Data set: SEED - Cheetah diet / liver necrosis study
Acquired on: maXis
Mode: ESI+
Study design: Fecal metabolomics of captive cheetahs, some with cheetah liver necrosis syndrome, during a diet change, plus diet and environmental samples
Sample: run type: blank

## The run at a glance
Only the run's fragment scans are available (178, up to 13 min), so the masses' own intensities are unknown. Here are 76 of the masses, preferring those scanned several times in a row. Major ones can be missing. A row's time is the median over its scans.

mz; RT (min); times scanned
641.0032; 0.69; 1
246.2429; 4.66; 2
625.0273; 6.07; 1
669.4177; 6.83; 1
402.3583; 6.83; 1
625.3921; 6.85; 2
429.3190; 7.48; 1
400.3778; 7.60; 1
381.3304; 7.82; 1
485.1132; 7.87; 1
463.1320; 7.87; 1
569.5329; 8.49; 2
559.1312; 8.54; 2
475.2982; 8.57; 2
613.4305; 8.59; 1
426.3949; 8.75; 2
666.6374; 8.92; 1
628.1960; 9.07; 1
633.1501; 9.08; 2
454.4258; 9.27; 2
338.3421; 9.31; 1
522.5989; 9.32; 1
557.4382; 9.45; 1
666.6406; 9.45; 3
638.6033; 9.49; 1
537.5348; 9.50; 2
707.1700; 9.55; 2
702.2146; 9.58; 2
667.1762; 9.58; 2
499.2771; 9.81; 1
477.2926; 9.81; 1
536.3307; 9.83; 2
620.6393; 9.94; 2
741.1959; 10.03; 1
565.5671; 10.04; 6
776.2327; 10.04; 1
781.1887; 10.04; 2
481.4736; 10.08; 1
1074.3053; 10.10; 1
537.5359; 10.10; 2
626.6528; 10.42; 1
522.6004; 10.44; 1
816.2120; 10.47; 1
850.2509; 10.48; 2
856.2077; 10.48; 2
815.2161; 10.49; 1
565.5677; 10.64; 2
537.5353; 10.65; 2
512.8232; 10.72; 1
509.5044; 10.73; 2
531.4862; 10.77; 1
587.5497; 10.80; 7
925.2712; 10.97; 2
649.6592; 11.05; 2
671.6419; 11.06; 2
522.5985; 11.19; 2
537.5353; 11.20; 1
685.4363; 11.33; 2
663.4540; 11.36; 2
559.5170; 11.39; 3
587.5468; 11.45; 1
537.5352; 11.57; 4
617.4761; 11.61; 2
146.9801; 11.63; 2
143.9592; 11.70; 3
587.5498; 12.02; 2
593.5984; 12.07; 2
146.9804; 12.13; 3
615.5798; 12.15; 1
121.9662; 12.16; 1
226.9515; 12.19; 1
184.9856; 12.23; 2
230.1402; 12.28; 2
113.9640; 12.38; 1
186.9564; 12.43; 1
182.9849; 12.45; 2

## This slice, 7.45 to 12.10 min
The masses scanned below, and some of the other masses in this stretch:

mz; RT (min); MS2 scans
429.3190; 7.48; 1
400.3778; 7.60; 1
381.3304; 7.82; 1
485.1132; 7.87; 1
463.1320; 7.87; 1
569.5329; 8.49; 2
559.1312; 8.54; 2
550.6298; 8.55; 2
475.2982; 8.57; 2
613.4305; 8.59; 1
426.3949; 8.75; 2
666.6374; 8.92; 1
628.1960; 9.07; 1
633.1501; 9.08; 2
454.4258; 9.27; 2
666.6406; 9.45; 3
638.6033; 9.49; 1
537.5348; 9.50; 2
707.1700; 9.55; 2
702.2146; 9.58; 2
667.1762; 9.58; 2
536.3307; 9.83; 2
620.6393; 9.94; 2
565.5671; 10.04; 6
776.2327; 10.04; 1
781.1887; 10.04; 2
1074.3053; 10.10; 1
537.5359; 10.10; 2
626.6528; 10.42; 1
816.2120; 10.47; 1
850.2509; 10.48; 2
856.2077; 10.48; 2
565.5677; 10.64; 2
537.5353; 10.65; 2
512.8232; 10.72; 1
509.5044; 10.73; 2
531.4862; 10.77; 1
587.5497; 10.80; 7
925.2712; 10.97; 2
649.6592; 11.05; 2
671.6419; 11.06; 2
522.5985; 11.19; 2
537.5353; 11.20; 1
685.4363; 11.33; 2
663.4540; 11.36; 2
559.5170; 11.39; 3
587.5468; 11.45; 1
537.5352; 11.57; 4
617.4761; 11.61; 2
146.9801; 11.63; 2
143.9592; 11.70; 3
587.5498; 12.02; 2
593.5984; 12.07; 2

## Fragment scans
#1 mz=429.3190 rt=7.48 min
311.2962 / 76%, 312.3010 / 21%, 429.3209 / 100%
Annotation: Ion formula probably C24H45O6+. This scan alone may not settle the call.
Peak assignments:
- 429.3209: C24H45O6+ precursor
- 311.2962: C20H39O2+

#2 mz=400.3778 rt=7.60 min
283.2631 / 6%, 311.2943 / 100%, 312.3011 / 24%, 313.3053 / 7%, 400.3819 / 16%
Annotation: Ion formula probably C24H50NO3+.
Peak assignments:
- 400.3819: C24H50NO3+ precursor
- 311.2943: C20H39O2+ (loss of C4H11NO)
- 283.2631: C18H35O2+
Structure candidates for C24H50NO3 [M]+, most likely first:
- 2-hydroxyethyl-dimethyl-(2-octadecanoyloxyethyl)azanium, CCCCCCCCCCCCCCCCCC(=O)OCC[N+](C)(C)CCO 0.45
- something else 0.55

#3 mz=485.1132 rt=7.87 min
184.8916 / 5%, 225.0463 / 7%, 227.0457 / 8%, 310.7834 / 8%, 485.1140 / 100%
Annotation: The ion is C23H21F3N2NaO3S+. This ion alone may not settle the call.

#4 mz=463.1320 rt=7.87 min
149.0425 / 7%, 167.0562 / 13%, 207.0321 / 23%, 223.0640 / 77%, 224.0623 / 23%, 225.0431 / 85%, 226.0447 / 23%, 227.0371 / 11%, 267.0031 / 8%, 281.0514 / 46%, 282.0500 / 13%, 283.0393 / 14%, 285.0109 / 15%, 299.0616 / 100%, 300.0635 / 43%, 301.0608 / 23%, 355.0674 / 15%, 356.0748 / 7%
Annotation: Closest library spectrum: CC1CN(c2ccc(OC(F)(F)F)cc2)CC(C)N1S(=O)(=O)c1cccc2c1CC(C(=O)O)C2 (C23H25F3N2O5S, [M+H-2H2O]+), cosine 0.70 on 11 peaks; too weak to name it.

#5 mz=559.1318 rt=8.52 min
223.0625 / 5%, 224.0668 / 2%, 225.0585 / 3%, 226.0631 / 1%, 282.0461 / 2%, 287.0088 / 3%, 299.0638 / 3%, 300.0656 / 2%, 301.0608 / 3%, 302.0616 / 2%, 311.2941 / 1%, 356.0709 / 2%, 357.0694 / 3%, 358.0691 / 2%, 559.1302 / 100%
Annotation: Reads as siloxane background ion. This scan alone may not settle the call.

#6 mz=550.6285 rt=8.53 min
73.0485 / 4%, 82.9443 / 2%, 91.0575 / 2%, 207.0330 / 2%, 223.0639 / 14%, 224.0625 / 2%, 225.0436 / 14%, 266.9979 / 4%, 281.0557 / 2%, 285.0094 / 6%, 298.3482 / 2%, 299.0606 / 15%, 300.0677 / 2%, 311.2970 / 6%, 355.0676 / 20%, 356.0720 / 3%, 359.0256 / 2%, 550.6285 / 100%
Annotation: Reads as siloxane background ion.

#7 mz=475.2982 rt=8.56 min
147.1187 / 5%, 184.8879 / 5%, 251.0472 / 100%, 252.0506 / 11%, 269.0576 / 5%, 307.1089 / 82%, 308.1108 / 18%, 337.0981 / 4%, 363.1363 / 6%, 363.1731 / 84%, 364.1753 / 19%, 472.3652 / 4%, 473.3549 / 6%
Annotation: Ion C28H44O4P+, likely [M+H]+ of C28H43O4P; structure open. Likely class: Organic phosphoric acids and derivatives.
Peak assignments:
- 363.1731: C20H28O4P+
- 307.1089: C16H20O4P+
- 251.0472: C12H12O4P+

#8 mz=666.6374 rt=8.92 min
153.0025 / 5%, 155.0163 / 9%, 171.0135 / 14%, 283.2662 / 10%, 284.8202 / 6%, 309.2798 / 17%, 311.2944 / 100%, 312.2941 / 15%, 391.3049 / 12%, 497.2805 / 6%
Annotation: Formula candidates: C42H84NO4+, score 0.24.

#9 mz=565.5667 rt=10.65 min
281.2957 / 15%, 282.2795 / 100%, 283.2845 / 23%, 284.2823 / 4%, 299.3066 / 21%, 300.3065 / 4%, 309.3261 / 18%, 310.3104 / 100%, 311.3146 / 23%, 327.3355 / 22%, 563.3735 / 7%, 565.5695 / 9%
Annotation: [M+H]+ of C36H72N2O2; probably N-[2-(hexadecanoylamino)ethyl]octadecanamide, CCCCCCCCCCCCCCCCCC(=O)NCCNC(=O)CCCCCCCCCCCCCCC or a near isomer. Likely class: Fatty Acyls.
Peak assignments:
- 565.5695: C36H73N2O2+ precursor
- 327.3355: C20H43N2O+
- 310.3104: C20H40NO+
- 309.3261: C20H41N2+
- 299.3066: C18H39N2O+
- 282.2795: C18H36NO+
- 281.2957: C18H37N2+

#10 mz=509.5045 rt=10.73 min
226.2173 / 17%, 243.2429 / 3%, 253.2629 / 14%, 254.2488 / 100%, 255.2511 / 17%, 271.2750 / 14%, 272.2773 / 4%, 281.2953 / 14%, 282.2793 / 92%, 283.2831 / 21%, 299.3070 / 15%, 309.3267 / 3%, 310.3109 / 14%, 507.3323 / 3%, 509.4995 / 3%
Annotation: Tentatively N-[2-(tetradecanoylamino)ethyl]hexadecanamide, CCCCCCCCCCCCCCCC(=O)NCCNC(=O)CCCCCCCCCCCCC or a related isomer (C32H64N2O2, [M+H]+). Likely class: Fatty Acyls.
Peak assignments:
- 509.4995: C32H65N2O2+ precursor
- 310.3109: C20H40NO+
- 299.3070: C18H39N2O+
- 282.2793: C18H36NO+
- 281.2953: C18H37N2+
- 271.2750: C16H35N2O+
- 254.2488: C16H32NO+
- 253.2629: C16H33N2+
- 226.2173: C14H28NO+

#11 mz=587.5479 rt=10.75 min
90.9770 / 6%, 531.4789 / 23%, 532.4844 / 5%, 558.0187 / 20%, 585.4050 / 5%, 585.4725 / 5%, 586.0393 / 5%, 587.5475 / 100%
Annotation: The ion is C36H72N2NaO2+. This ion alone may not settle the call.

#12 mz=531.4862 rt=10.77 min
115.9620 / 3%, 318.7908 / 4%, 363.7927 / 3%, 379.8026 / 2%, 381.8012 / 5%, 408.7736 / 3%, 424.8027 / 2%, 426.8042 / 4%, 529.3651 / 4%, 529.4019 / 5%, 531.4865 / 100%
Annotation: Elutes with scan 10, and the two masses fit one molecule, C32H64N2O2, as [M+H]+ there and [M+Na]+ here. That would make the ion C32H64N2NaO2+.

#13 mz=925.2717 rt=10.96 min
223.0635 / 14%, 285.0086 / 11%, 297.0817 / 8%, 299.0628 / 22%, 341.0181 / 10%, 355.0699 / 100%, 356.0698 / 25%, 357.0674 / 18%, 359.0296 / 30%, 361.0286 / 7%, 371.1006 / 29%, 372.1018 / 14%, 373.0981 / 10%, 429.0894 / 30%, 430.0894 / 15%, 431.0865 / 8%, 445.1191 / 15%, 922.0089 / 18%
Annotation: Reads as siloxane background ion.

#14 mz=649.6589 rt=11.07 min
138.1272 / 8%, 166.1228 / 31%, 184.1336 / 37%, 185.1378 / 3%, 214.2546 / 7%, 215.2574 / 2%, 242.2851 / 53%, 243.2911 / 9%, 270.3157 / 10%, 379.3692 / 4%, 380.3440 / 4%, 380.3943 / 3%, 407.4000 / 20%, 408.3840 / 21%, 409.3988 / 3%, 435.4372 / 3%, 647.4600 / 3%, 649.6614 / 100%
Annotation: Ion formula probably C42H85N2O2+. Likely class: Fatty Acyls.
Peak assignments:
- 649.6614: C42H85N2O2+ precursor
- 408.3840: C26H50NO2+
- 407.4000: C26H51N2O+
- 379.3692: C24H47N2O+
- 270.3157: C18H40N+
- 242.2851: C16H36N+
- 184.1336: C10H18NO2+
- 166.1228: C10H16NO+
- 138.1272: C9H16N+
Structure candidates for C42H84N2O2 [M+H]+, most likely first:
- N,N'-dihexadecyldecanediamide, CCCCCCCCCCCCCCCCNC(=O)CCCCCCCCC(=O)NCCCCCCCCCCCCCCCC 0.19
- N,N,N',N'-tetrakis(2-ethylhexyl)decanediamide, CCCCC(CC)CN(CC(CC)CCCC)C(=O)CCCCCCCCC(=O)N(CC(CC)CCCC)CC(CC)CCCC 0.08
- something else 0.73

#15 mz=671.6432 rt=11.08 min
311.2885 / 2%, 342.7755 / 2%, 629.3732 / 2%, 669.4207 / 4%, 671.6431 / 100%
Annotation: Ion formula probably C42H84N2NaO2+. This ion alone may not settle the call.

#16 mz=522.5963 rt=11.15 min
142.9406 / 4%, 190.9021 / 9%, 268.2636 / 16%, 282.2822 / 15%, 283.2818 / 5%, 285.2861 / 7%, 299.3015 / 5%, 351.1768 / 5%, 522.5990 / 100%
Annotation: Ion formula probably C36H76N+.

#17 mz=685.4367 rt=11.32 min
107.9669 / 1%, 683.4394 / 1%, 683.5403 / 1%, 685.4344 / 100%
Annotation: The ion is C42H63NaO4P+. This ion alone may not settle the call.

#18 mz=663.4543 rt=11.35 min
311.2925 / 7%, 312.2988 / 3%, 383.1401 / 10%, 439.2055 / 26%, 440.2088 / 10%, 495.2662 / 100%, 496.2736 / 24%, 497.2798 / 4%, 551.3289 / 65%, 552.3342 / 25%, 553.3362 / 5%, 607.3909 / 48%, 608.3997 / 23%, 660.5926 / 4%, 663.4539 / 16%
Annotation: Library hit: Tris(2,4-di-tert-butylphenyl)phosphate; C42H63O4P; [M+H]+; CC(C)(C)c1ccc(OP(=O)(Oc2ccc(C(C)(C)C)cc2C(C)(C)C)Oc2ccc(C(C)(C)C)cc2C(C)(C)C)c(C(C)(C)C)c1. Belongs to Organic acids and derivatives > Organic phosphoric acids and derivatives.
Peak assignments:
- 663.4539: C42H64O4P+ precursor
- 608.3997: C38H57O4P+•
- 607.3909: C38H56O4P+ (loss of C4H8)
- 551.3289: C34H48O4P+
- 496.2736: C30H41O4P+•
- 495.2662: C30H40O4P+
- 439.2055: C26H32O4P+
- 383.1401: C22H24O4P+

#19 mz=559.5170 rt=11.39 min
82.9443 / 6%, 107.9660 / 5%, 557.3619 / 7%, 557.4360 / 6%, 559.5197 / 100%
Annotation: Reads as inorganic or metal-containing ion. This scan alone may not settle the call.

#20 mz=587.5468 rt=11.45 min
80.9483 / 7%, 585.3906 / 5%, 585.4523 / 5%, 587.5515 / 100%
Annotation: Reads as inorganic or metal-containing ion. This scan alone may not settle the call.

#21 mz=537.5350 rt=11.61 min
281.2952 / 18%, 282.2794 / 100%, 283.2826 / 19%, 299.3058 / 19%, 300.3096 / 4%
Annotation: Tentatively N-[2-(hexadecanoylamino)ethyl]hexadecanamide, CCCCCCCCCCCCCCCC(=O)NCCNC(=O)CCCCCCCCCCCCCCC or a related isomer (C34H68N2O2, [M+H]+). Likely class: Fatty Acyls.
Peak assignments:
- 299.3058: C18H39N2O+
- 282.2794: C18H36NO+
- 281.2952: C18H37N2+

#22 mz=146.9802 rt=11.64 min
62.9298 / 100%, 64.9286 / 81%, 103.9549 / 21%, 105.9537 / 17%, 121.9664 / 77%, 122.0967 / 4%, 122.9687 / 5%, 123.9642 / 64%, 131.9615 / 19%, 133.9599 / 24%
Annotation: Reads as inorganic or metal-containing ion.

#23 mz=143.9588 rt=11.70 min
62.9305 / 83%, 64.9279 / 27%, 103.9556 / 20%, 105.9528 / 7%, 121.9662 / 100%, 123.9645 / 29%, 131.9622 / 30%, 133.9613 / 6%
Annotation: Reads as inorganic or metal-containing ion.

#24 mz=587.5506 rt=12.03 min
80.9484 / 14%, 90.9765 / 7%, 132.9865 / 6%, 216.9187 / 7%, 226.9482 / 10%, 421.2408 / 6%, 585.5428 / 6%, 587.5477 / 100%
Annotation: Reads as inorganic or metal-containing ion.

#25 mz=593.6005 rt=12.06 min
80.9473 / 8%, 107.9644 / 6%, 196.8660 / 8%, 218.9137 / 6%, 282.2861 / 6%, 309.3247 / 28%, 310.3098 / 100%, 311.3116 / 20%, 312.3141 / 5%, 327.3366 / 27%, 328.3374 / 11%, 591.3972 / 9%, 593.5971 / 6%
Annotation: Ion formula probably C38H77N2O2+. This spectrum alone may not be enough to confirm it.
Peak assignments:
- 593.5971: C38H77N2O2+ precursor
- 327.3366: C20H43N2O+
- 310.3098: C20H40NO+
Structure candidates for C38H76N2O2 [M+H]+, most likely first:
- CCCCCCCCCCCCCCCCCC(=O)NCCNC(=O)CCCCCCCCCCCCCCCCC 0.39
- something else 0.61

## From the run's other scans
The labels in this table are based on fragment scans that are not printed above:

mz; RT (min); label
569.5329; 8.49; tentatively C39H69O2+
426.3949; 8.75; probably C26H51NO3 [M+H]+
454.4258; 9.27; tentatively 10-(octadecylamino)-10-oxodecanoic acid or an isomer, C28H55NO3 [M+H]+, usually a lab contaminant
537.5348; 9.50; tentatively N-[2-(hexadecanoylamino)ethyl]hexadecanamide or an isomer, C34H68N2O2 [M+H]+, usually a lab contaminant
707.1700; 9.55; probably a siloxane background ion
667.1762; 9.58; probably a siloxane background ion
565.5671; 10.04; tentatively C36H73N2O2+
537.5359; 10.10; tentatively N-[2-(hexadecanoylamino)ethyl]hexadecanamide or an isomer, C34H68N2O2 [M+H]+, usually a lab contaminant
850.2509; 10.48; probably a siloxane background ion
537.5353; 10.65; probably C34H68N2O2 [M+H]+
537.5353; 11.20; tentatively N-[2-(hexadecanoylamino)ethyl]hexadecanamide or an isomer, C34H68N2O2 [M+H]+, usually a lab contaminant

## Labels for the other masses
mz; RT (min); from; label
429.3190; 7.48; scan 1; tentatively C24H45O6+
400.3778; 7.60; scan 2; tentatively C24H50NO3+
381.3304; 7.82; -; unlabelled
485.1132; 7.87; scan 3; probably C23H21F3N2NaO3S+
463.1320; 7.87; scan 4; unlabelled
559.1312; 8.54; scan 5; probably a siloxane background ion
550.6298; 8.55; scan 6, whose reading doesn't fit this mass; unlabelled
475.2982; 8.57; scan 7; probably C28H43O4P [M+H]+
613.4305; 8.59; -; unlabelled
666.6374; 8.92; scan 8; unlabelled
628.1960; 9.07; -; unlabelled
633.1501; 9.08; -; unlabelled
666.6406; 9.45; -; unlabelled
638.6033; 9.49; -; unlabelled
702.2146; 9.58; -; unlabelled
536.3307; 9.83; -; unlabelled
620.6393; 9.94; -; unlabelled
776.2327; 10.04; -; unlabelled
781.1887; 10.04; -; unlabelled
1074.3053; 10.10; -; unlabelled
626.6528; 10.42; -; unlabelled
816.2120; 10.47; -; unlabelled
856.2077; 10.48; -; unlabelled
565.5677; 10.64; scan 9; likely N-[2-(hexadecanoylamino)ethyl]octadecanamide or an isomer, C36H72N2O2 [M+H]+, usually a lab contaminant
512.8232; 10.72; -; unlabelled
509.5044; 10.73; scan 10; tentatively N-[2-(tetradecanoylamino)ethyl]hexadecanamide or an isomer, C32H64N2O2 [M+H]+, usually a lab contaminant
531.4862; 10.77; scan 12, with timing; probably [M+Na]+ of the molecule that gives 509.5044 (C32H64N2O2), usually a lab contaminant
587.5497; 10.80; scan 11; probably C36H72N2NaO2+
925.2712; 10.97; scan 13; probably a siloxane background ion
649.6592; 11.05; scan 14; tentatively C42H85N2O2+
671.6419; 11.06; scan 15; tentatively C42H84N2NaO2+
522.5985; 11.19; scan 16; tentatively C36H76N+
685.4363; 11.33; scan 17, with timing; probably [M+Na]+ of the molecule that gives 663.4540 (putatively Tris(2,4-di-tert-butylphenyl)phosphate), usually a lab contaminant
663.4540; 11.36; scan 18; putatively Tris(2,4-di-tert-butylphenyl)phosphate, C42H63O4P [M+H]+, usually a lab contaminant
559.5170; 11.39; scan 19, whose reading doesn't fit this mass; unlabelled
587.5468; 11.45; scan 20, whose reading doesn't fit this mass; unlabelled
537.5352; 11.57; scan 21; tentatively N-[2-(hexadecanoylamino)ethyl]hexadecanamide or an isomer, C34H68N2O2 [M+H]+, usually a lab contaminant
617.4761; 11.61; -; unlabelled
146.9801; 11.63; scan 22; probably an inorganic or metal-containing ion
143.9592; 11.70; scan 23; probably an inorganic or metal-containing ion
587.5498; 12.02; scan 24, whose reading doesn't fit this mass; unlabelled
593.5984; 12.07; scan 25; tentatively C38H77N2O2+

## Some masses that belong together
- At 10.73 min, 2 masses probably come from one molecule, tentatively N-[2-(tetradecanoylamino)ethyl]hexadecanamide or an isomer (C32H64N2O2), usually a lab contaminant: 509.5044 [M+H]+ and 531.4862 [M+Na]+.
- At 11.36 min, 2 masses probably come from one molecule, putatively Tris(2,4-di-tert-butylphenyl)phosphate (C42H63O4P), usually a lab contaminant: 663.4540 [M+H]+ and 685.4363 [M+Na]+.